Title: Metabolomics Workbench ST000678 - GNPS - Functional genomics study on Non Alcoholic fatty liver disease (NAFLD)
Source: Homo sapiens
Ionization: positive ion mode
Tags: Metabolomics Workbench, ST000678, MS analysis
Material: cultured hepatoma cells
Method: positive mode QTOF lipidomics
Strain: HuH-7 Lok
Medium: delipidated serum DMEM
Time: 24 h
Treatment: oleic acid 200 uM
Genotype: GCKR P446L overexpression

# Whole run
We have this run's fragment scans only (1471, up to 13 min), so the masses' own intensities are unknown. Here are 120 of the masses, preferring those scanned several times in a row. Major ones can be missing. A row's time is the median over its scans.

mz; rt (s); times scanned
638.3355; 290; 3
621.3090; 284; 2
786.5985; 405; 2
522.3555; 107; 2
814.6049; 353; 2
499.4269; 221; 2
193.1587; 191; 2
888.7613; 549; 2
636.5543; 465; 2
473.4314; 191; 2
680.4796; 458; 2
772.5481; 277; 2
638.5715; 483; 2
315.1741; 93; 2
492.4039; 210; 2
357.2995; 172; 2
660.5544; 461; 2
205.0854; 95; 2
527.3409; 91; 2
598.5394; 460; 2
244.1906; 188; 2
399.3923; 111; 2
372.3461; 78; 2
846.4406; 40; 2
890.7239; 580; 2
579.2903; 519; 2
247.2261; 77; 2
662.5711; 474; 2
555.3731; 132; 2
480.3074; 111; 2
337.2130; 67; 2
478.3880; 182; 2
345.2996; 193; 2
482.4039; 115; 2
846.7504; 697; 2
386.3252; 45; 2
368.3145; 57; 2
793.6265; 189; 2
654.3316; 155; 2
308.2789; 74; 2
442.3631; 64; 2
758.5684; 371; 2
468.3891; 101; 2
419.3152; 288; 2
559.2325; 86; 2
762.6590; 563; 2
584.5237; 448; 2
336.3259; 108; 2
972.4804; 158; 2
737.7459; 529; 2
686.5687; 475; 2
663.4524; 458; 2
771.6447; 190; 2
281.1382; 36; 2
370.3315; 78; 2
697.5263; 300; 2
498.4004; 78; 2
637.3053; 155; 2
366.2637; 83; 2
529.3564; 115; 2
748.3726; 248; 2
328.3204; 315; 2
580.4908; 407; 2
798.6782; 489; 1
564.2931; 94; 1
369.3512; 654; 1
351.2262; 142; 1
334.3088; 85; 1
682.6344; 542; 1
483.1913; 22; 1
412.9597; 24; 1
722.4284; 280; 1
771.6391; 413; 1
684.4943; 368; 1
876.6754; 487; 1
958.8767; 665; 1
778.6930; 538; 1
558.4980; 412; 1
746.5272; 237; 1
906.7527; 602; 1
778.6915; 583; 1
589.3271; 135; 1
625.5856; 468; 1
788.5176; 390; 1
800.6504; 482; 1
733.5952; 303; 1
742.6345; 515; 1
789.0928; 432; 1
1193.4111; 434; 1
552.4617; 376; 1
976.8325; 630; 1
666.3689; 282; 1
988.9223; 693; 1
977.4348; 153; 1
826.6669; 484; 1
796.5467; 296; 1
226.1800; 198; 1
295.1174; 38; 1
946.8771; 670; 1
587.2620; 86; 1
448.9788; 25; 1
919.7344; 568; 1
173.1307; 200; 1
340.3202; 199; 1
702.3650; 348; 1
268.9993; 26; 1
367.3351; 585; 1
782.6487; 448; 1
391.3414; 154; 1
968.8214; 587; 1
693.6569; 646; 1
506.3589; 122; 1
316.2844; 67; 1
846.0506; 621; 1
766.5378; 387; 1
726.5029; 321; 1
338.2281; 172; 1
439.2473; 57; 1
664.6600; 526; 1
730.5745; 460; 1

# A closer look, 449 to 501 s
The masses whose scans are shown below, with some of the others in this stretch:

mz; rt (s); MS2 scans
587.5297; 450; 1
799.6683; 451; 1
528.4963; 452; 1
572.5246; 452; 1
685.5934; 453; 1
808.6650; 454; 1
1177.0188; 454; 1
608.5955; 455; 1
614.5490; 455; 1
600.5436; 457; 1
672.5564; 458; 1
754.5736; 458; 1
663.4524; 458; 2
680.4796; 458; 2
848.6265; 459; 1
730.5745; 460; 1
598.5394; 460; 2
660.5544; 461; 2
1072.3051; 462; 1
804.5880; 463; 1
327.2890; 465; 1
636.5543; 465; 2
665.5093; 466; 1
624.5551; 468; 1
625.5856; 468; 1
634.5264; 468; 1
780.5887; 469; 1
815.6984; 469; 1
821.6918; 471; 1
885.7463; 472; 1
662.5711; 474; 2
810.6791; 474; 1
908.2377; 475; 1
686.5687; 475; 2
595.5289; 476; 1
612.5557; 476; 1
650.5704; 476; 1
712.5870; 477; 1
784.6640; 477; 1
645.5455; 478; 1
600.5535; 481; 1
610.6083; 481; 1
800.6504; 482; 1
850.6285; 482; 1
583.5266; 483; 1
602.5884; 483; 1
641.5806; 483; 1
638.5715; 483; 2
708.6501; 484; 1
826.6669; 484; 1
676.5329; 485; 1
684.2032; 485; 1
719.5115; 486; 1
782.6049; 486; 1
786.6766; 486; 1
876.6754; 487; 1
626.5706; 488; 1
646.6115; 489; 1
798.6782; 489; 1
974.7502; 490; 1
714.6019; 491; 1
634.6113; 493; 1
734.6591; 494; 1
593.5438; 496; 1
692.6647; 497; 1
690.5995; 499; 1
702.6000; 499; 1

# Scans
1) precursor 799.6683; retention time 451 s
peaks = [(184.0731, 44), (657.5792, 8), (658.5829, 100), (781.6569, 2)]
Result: Composition C46H92N2O6P+; not identified further.

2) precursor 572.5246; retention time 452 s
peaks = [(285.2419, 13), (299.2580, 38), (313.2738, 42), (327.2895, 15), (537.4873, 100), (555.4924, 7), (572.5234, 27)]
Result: Lipid: DG 31:0 (C34H66O5, [M+NH4]+).
Peaks:
- m/z 285.2419 C17H33O3+
- m/z 299.2580 C18H35O3+
- m/z 313.2738 C19H37O3+
- m/z 327.2895 C20H39O3+
- m/z 537.4873 C34H65O4+
- m/z 572.5234 precursor

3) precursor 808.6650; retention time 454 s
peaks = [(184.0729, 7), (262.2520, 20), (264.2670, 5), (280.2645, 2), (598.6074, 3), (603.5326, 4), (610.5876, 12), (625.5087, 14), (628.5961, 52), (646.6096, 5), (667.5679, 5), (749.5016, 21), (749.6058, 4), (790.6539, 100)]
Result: C48H90NO8+; most likely C48H89NO8 as [M+H]+. No structure assigned.
Peaks:
- m/z 262.2520 C18H32N+
- m/z 264.2670 C18H34N+
- m/z 646.6096 C42H80NO3+
- m/z 790.6539 C48H88NO7+

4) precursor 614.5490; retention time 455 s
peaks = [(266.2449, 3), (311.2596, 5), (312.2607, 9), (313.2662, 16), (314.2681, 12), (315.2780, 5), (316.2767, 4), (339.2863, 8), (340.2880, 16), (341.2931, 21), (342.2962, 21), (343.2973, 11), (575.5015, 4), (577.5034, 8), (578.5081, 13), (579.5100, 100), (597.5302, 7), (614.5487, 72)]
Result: Tentatively the lipid Cer 38:2;O2 (C38H73NO3, [M+Na]+). Another ion of the same compound would help confirm this.
Peaks:
- m/z 314.2681 C18H36NO3+
- m/z 339.2863 C19H40NaO3+
- m/z 343.2973 C22H40NaO+
- m/z 614.5487 precursor

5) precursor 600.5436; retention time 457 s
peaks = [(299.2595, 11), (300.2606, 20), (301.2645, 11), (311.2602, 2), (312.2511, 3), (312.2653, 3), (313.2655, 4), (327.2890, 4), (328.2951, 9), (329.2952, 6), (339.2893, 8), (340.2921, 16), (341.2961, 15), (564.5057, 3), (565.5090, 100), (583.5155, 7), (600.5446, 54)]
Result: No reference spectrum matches. Ranked ion formulas (unconfirmed): C38H70N3O2+, score 0.53. Under C38H70N3O2+: assigned ions: 583.5155 C38H67N2O2+, 565.5090 C38H65N2O+, 341.2961 C23H37N2+, 329.2952 C22H37N2+, 328.2951 C18H38N3O2+, 301.2645 C20H33N2+. Mass differences fit H2O + NH3 to 565.5090.

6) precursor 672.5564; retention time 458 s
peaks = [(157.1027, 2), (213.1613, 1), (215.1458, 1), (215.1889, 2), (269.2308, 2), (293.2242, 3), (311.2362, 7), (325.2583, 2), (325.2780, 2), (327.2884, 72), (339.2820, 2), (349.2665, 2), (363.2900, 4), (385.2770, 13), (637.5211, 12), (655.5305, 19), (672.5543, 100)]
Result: Best ion formula, uncertain: C42H74NO5+.
Peaks:
- m/z 293.2242 C22H29+
- m/z 311.2362 C22H31O+
- m/z 327.2884 C20H39O3+
- m/z 363.2900 C23H39O3+
- m/z 637.5211 C42H69O4+
- m/z 655.5305 C42H71O5+
- m/z 672.5543 precursor

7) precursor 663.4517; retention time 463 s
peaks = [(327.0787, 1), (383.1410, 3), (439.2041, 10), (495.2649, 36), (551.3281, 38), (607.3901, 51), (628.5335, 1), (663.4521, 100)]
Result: Level 2: Tris(2,4-di-tert-butylphenyl)phosphate | C42H63O4P | [M+H]+ | CC(C)(C)c1cc(C(C)(C)C)ccc1OP(=O)(Oc1ccc(C(C)(C)C)cc1C(C)(C)C)Oc1ccc(C(C)(C)C)cc1C(C)(C)C.
Peaks:
- m/z 383.1410 C22H24O4P+
- m/z 439.2041 C26H32O4P+
- m/z 495.2649 C30H40O4P+
- m/z 551.3281 C34H48O4P+
- m/z 607.3901 C38H56O4P+
- m/z 663.4521 precursor

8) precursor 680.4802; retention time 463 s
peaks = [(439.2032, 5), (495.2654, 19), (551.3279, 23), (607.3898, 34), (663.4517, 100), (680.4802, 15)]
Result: Elutes with scan 7, and together they fit one molecule, C42H63O4P, as [M+H]+ there and [M+NH4]+ here. Tentatively Tris(2,4-di-tert-butylphenyl)phosphate, CC(C)(C)c1ccc(OP(=O)(Oc2ccc(C(C)(C)C)cc2C(C)(C)C)Oc2ccc(C(C)(C)C)cc2C(C)(C)C)c(C(C)(C)C)c1 (C42H63O4P, [M+NH4]+).
Structure candidates for C42H63O4P [M+NH4]+, most likely first:
- Tris(2,4-di-tert-butylphenyl)phosphate, CC(C)(C)c1ccc(OP(=O)(Oc2ccc(C(C)(C)C)cc2C(C)(C)C)Oc2ccc(C(C)(C)C)cc2C(C)(C)C)c(C(C)(C)C)c1, p=0.59
- tris(3,5-ditert-butylphenyl) phosphate, CC(C)(C)c1cc(OP(=O)(Oc2cc(C(C)(C)C)cc(C(C)(C)C)c2)Oc2cc(C(C)(C)C)cc(C(C)(C)C)c2)cc(C(C)(C)C)c1, p=0.04
- other, p=0.37
Peaks:
- m/z 439.2032 C26H32O4P+
- m/z 495.2654 C30H40O4P+
- m/z 551.3279 C34H48O4P+
- m/z 607.3898 C38H56O4P+
- m/z 663.4517 C42H64O4P+
- m/z 680.4802 precursor

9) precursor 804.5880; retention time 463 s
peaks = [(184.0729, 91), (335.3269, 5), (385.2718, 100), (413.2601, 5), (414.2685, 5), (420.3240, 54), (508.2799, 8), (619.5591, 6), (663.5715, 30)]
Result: Composition C47H83NO7P+; not identified further.
Peaks:
- m/z 184.0729 C5H15NO4P+
- m/z 508.2799 C27H43NO6P+
- m/z 663.5715 C45H75O3+

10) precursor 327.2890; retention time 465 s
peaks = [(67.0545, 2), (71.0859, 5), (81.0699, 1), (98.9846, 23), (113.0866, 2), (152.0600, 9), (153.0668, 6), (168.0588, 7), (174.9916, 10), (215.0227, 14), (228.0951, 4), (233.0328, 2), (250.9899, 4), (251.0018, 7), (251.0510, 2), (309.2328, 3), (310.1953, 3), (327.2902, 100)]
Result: Best ion formula, uncertain: C20H39O3+. The call may need more than this one scan.

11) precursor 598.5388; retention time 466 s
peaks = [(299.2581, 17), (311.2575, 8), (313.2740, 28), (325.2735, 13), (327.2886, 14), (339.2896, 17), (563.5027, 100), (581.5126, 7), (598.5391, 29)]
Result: C36H72NO5+; most likely C36H68O5 as [M+NH4]+. No structure assigned.
Peaks:
- m/z 299.2581 C18H35O3+
- m/z 311.2575 C19H35O3+
- m/z 313.2740 C19H37O3+
- m/z 325.2735 C20H37O3+
- m/z 327.2886 C20H39O3+
- m/z 339.2896 C21H39O3+
- m/z 563.5027 C36H67O4+
- m/z 581.5126 C36H69O5+
- m/z 598.5391 precursor

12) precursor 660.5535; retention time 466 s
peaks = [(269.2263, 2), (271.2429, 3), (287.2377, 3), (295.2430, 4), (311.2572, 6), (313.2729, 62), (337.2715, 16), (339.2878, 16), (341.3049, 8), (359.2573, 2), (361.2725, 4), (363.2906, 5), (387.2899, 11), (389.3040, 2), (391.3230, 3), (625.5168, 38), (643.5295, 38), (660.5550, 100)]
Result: Level 3: DG 38:5 | C41H70O5 | [M+NH4]+.
Peaks:
- m/z 271.2429 C20H31+
- m/z 287.2377 C20H31O+
- m/z 295.2430 C22H31+
- m/z 311.2572 C19H35O3+
- m/z 313.2729 C19H37O3+
- m/z 337.2715 C21H37O3+
- m/z 339.2878 C21H39O3+
- m/z 341.3049 C21H41O3+
- m/z 361.2725 C23H37O3+
- m/z 363.2906 C23H39O3+
- m/z 387.2899 C25H39O3+
- m/z 625.5168 C41H69O4+
- m/z 643.5295 C41H71O5+
- m/z 660.5550 precursor

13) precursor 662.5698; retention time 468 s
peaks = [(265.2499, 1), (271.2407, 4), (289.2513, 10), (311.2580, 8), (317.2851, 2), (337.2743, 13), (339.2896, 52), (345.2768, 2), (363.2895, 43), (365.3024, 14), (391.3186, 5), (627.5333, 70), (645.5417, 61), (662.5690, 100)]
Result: Level 3: DG 18:1_20:3 | C41H72O5 | [M+NH4]+.
Peaks:
- m/z 271.2407 C20H31+
- m/z 289.2513 C20H33O+
- m/z 311.2580 C19H35O3+
- m/z 337.2743 C21H37O3+
- m/z 339.2896 C21H39O3+
- m/z 363.2895 C23H39O3+
- m/z 365.3024 C23H41O3+
- m/z 391.3186 C25H43O3+
- m/z 627.5333 C41H71O4+
- m/z 645.5417 C41H73O5+
- m/z 662.5690 precursor

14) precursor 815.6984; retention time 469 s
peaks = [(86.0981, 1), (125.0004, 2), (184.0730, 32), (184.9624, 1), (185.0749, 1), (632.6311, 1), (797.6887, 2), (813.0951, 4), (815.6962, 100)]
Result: SM 42:1;O2, C47H95N2O6P, [M+H]+; sphingomyelin by its class-specific fragments.
Peaks:
- m/z 125.0004 C2H6O4P+
- m/z 184.0730 C5H15NO4P+
- m/z 797.6887 C47H94N2O5P+
- m/z 815.6962 precursor

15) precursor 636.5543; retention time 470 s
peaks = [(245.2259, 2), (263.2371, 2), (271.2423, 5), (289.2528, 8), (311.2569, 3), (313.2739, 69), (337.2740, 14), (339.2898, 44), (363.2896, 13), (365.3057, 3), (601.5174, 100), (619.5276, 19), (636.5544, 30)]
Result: Level 3: DG 36:3 | C39H70O5 | [M+NH4]+.
Peaks:
- m/z 271.2423 C20H31+
- m/z 289.2528 C20H33O+
- m/z 313.2739 C19H37O3+
- m/z 337.2740 C21H37O3+
- m/z 339.2898 C21H39O3+
- m/z 363.2896 C23H39O3+
- m/z 601.5174 C39H69O4+
- m/z 619.5276 C39H71O5+
- m/z 636.5544 precursor

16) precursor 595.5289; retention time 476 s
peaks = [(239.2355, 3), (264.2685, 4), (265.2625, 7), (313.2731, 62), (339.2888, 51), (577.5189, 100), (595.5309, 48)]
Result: Best ion formula, uncertain: C37H71O5+.
Peaks:
- m/z 313.2731 C19H37O3+
- m/z 339.2888 C21H39O3+
- m/z 577.5189 C37H69O4+
- m/z 595.5309 precursor

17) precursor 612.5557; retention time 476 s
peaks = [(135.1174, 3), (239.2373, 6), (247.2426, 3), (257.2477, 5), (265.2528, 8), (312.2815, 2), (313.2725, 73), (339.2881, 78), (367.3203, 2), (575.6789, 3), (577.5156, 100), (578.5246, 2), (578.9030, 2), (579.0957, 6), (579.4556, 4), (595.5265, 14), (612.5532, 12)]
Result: The fragments point to diacylglycerol: DG 16:0_18:1, C37H70O5, [M+NH4]+.
Peaks:
- m/z 239.2373 C16H31O+
- m/z 257.2477 C16H33O2+
- m/z 265.2528 C18H33O+
- m/z 313.2725 C19H37O3+
- m/z 339.2881 C21H39O3+
- m/z 577.5156 C37H69O4+
- m/z 595.5265 C37H71O5+
- m/z 612.5532 precursor

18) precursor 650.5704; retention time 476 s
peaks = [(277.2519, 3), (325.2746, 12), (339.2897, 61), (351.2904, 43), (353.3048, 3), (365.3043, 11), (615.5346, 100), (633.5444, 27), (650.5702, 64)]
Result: DG 18:1_19:2, C40H72O5, [M+NH4]+; diacylglycerol by its class-specific fragments.
Peaks:
- m/z 325.2746 C20H37O3+
- m/z 339.2897 C21H39O3+
- m/z 351.2904 C22H39O3+
- m/z 365.3043 C23H41O3+
- m/z 615.5346 C40H71O4+
- m/z 633.5444 C40H73O5+
- m/z 650.5702 precursor

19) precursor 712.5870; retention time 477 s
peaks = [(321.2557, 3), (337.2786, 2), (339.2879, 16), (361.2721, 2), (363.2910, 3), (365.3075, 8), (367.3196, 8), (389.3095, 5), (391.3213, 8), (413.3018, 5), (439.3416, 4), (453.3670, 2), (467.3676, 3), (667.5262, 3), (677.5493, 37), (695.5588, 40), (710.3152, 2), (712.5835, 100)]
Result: Lipid: DG 42:7 (C45H74O5, [M+NH4]+).
Peaks:
- m/z 321.2557 C24H33+
- m/z 339.2879 C21H39O3+
- m/z 361.2721 C23H37O3+
- m/z 365.3075 C26H39N+•
- m/z 367.3196 C23H43O3+
- m/z 389.3095 C28H39N+•
- m/z 391.3213 C25H43O3+
- m/z 413.3018 C27H41O3+
- m/z 439.3416 C26H47O5+
- m/z 667.5262 C43H71O5+
- m/z 677.5493 C45H73O4+
- m/z 695.5588 C45H75O5+
- m/z 712.5835 precursor

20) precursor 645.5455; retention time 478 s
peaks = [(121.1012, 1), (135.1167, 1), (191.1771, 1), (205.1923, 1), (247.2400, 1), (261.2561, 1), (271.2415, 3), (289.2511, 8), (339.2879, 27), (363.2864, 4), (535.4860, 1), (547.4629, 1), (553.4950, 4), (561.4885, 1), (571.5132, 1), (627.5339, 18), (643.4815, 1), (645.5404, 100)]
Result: Appears at about the same time as scan 13, and the two masses fit one molecule, C41H72O5, as [M+NH4]+ there and [M+H]+ here. So this ion is probably C41H73O5+.
Peaks:
- m/z 271.2415 C20H31+
- m/z 289.2511 C20H33O+
- m/z 339.2879 C21H39O3+
- m/z 363.2864 C23H39O3+
- m/z 553.4950 C38H65O2+
- m/z 627.5339 C41H71O4+
- m/z 645.5404 precursor

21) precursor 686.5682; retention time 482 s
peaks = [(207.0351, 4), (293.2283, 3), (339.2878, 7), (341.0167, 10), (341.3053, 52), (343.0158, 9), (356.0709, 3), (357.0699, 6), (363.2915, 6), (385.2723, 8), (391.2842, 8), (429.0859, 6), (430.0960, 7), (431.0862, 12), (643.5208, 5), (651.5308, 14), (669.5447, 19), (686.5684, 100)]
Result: DG 40:6, C43H72O5, [M+NH4]+; diacylglycerol by its class-specific fragments. Sum composition; the individual chains are not resolved.
Peaks:
- m/z 339.2878 C21H39O3+
- m/z 341.3053 C21H41O3+
- m/z 363.2915 C26H37N+•
- m/z 385.2723 C25H37O3+
- m/z 391.2842 C24H39O4+
- m/z 651.5308 C43H71O4+
- m/z 669.5447 C43H73O5+
- m/z 686.5684 precursor

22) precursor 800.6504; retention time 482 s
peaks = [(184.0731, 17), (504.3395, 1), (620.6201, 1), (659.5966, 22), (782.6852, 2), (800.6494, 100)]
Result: [M+H]+ of PC O-38:2, C46H90NO7P (rule-based lipid annotation).
Peaks:
- m/z 184.0731 C5H15NO4P+
- m/z 659.5966 C43H79O4+
- m/z 800.6494 precursor

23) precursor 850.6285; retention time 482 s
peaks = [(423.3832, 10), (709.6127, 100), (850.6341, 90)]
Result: Composition C49H89NO8P+; not identified further.
Peaks:
- m/z 423.3832 C27H51O3+
- m/z 709.6127 C47H81O4+
- m/z 850.6341 precursor

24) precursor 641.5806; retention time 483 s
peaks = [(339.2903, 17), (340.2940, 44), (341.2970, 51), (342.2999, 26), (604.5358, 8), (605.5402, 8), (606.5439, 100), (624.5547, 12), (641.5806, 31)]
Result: Composition C38H77N2O5+; not identified further. Another ion of the same compound would help confirm this.
Peaks:
- m/z 339.2903 C21H39O3+
- m/z 342.2999 C20H40NO3+
- m/z 606.5439 C38H72NO4+
- m/z 624.5547 C38H74NO5+
- m/z 641.5806 precursor

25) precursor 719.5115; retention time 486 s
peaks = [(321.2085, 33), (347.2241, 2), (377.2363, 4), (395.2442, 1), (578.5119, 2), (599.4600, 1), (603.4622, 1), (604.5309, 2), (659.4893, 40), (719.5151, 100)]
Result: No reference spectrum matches. Ranked ion formulas (unconfirmed): C41H72N2O6P+, score 0.16. Mass differences fit C2H4O2 to 659.4893.

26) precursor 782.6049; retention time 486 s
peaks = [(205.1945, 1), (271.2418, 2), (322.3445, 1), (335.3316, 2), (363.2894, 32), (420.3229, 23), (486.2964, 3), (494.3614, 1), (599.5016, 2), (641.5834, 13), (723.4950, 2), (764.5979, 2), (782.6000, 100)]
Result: Tentatively the lipid PE O-40:4 (C45H84NO7P, [M+H]+).
Peaks:
- m/z 271.2418 C20H31+
- m/z 322.3445 C22H44N+
- m/z 335.3316 C23H43O+
- m/z 363.2894 C23H39O3+
- m/z 486.2964 C25H45NO6P+
- m/z 599.5016 C39H67O4+
- m/z 641.5834 C43H77O3+
- m/z 764.5979 C45H83NO6P+
- m/z 782.6000 precursor

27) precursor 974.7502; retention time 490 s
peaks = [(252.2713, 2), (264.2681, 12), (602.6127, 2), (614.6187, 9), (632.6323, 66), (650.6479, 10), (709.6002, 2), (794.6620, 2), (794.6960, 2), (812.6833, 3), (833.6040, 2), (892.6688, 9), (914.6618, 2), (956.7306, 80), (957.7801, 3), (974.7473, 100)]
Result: Level 3: C54H103NO13 | [M+H]+ | Hex2Cer 18:1;O2/24:0 or isomer.
Peaks:
- m/z 264.2681 C18H34N+
- m/z 614.6187 C42H80NO+
- m/z 632.6323 C42H82NO2+
- m/z 974.7473 precursor

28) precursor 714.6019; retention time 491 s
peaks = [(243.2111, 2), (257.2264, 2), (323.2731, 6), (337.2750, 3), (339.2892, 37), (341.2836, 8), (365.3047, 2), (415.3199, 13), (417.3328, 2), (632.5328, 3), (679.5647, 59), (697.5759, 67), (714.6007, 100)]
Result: Fragments are those of a diacylglycerol. Mass fits DG 18:1_24:5, C45H76O5, as [M+NH4]+.
Peaks:
- m/z 323.2731 C24H35+
- m/z 337.2750 C21H37O3+
- m/z 339.2892 C21H39O3+
- m/z 341.2836 C24H37O+
- m/z 415.3199 C27H43O3+
- m/z 679.5647 C45H75O4+
- m/z 697.5759 C45H77O5+
- m/z 714.6007 precursor

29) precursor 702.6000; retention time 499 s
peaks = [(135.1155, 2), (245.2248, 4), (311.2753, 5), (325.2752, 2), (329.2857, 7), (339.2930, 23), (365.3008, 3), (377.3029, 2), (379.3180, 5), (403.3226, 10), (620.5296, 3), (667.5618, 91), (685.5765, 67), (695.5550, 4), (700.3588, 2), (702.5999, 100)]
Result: Composition C44H80NO5+; not identified further. Likely class: Glycerolipids.
Peaks:
- m/z 339.2930 C24H37N+•
- m/z 379.3180 C24H43O3+
- m/z 403.3226 C26H43O3+
- m/z 667.5618 C44H75O4+
- m/z 685.5765 C44H77O5+
- m/z 702.5999 precursor

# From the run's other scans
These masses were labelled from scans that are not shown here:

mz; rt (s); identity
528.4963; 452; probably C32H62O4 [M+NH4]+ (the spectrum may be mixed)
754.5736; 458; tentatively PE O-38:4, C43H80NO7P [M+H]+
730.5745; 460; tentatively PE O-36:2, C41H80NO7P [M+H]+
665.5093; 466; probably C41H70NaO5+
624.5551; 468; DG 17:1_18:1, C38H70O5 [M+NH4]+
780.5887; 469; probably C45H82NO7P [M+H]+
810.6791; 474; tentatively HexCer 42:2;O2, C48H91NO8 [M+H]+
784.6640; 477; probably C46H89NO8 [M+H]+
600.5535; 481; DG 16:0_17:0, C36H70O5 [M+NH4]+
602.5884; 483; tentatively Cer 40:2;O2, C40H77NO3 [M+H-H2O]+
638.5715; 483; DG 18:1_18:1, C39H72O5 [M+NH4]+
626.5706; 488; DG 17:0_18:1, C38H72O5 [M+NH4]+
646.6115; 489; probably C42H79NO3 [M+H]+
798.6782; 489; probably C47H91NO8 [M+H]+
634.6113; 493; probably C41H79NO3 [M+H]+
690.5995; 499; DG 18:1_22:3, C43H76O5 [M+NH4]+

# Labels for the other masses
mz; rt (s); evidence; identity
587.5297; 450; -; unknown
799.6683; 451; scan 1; probably C46H92N2O6P+
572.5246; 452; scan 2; DG 31:0, C34H66O5 [M+NH4]+
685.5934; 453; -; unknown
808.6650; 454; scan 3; probably C48H89NO8 [M+H]+
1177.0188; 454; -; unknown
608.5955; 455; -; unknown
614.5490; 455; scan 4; tentatively Cer 38:2;O2, C38H73NO3 [M+Na]+
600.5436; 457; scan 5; unknown
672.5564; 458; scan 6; tentatively C42H74NO5+
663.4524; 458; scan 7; putatively Tris(2,4-di-tert-butylphenyl)phosphate, C42H63O4P [M+H]+, usually a lab contaminant
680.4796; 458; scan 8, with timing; probably [M+NH4]+ of the molecule that gives 663.4524 (putatively Tris(2,4-di-tert-butylphenyl)phosphate), usually a lab contaminant
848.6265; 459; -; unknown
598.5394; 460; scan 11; probably C36H68O5 [M+NH4]+
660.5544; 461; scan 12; DG 38:5, C41H70O5 [M+NH4]+
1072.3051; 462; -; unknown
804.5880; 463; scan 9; C47H83NO7P+
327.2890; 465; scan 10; tentatively C20H39O3+
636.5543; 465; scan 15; DG 36:3, C39H70O5 [M+NH4]+
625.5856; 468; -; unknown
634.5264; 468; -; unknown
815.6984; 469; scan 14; SM 42:1;O2, C47H95N2O6P [M+H]+
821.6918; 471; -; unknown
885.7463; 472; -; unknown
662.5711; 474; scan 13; DG 18:1_20:3, C41H72O5 [M+NH4]+
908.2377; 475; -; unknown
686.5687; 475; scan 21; DG 40:6, C43H72O5 [M+NH4]+
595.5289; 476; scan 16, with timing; probably [M+H]+ of the molecule that gives 612.5557 (DG 16:0_18:1)
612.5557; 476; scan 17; DG 16:0_18:1, C37H70O5 [M+NH4]+
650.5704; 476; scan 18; DG 18:1_19:2, C40H72O5 [M+NH4]+
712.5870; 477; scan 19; DG 42:7, C45H74O5 [M+NH4]+
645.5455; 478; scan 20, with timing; probably [M+H]+ of the molecule that gives 662.5711 (DG 18:1_20:3)
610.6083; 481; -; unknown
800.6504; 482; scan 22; PC O-38:2, C46H90NO7P [M+H]+
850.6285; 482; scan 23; C49H89NO8P+
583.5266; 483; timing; probably [M+H]+ of the molecule that gives 600.5535 (DG 16:0_17:0)
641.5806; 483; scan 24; probably C38H77N2O5+
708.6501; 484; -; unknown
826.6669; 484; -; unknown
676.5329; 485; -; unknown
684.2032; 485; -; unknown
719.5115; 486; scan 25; unknown
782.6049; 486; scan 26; tentatively PE O-40:4, C45H84NO7P [M+H]+
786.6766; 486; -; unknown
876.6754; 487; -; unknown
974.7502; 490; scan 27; tentatively Hex2Cer 18:1;O2/24:0 or an isomer, C54H103NO13 [M+H]+
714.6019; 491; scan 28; DG 18:1_24:5, C45H76O5 [M+NH4]+
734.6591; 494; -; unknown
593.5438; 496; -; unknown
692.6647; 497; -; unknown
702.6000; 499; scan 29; C44H80NO5+

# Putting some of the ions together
- At 458 s, 2 masses probably come from one molecule, putatively Tris(2,4-di-tert-butylphenyl)phosphate (C42H63O4P), usually a lab contaminant: 663.4524 [M+H]+ and 680.4796 [M+NH4]+.
- At 474 s, 2 masses probably come from one molecule, DG 18:1_20:3 (C41H72O5): 662.5711 [M+NH4]+ and 645.5455 [M+H]+.
- At 476 s, 2 masses probably come from one molecule, DG 16:0_18:1 (C37H70O5): 612.5557 [M+NH4]+ and 595.5289 [M+H]+.
- At 481 s, 2 masses probably come from one molecule, DG 16:0_17:0 (C36H70O5): 600.5535 [M+NH4]+ and 583.5266 [M+H]+.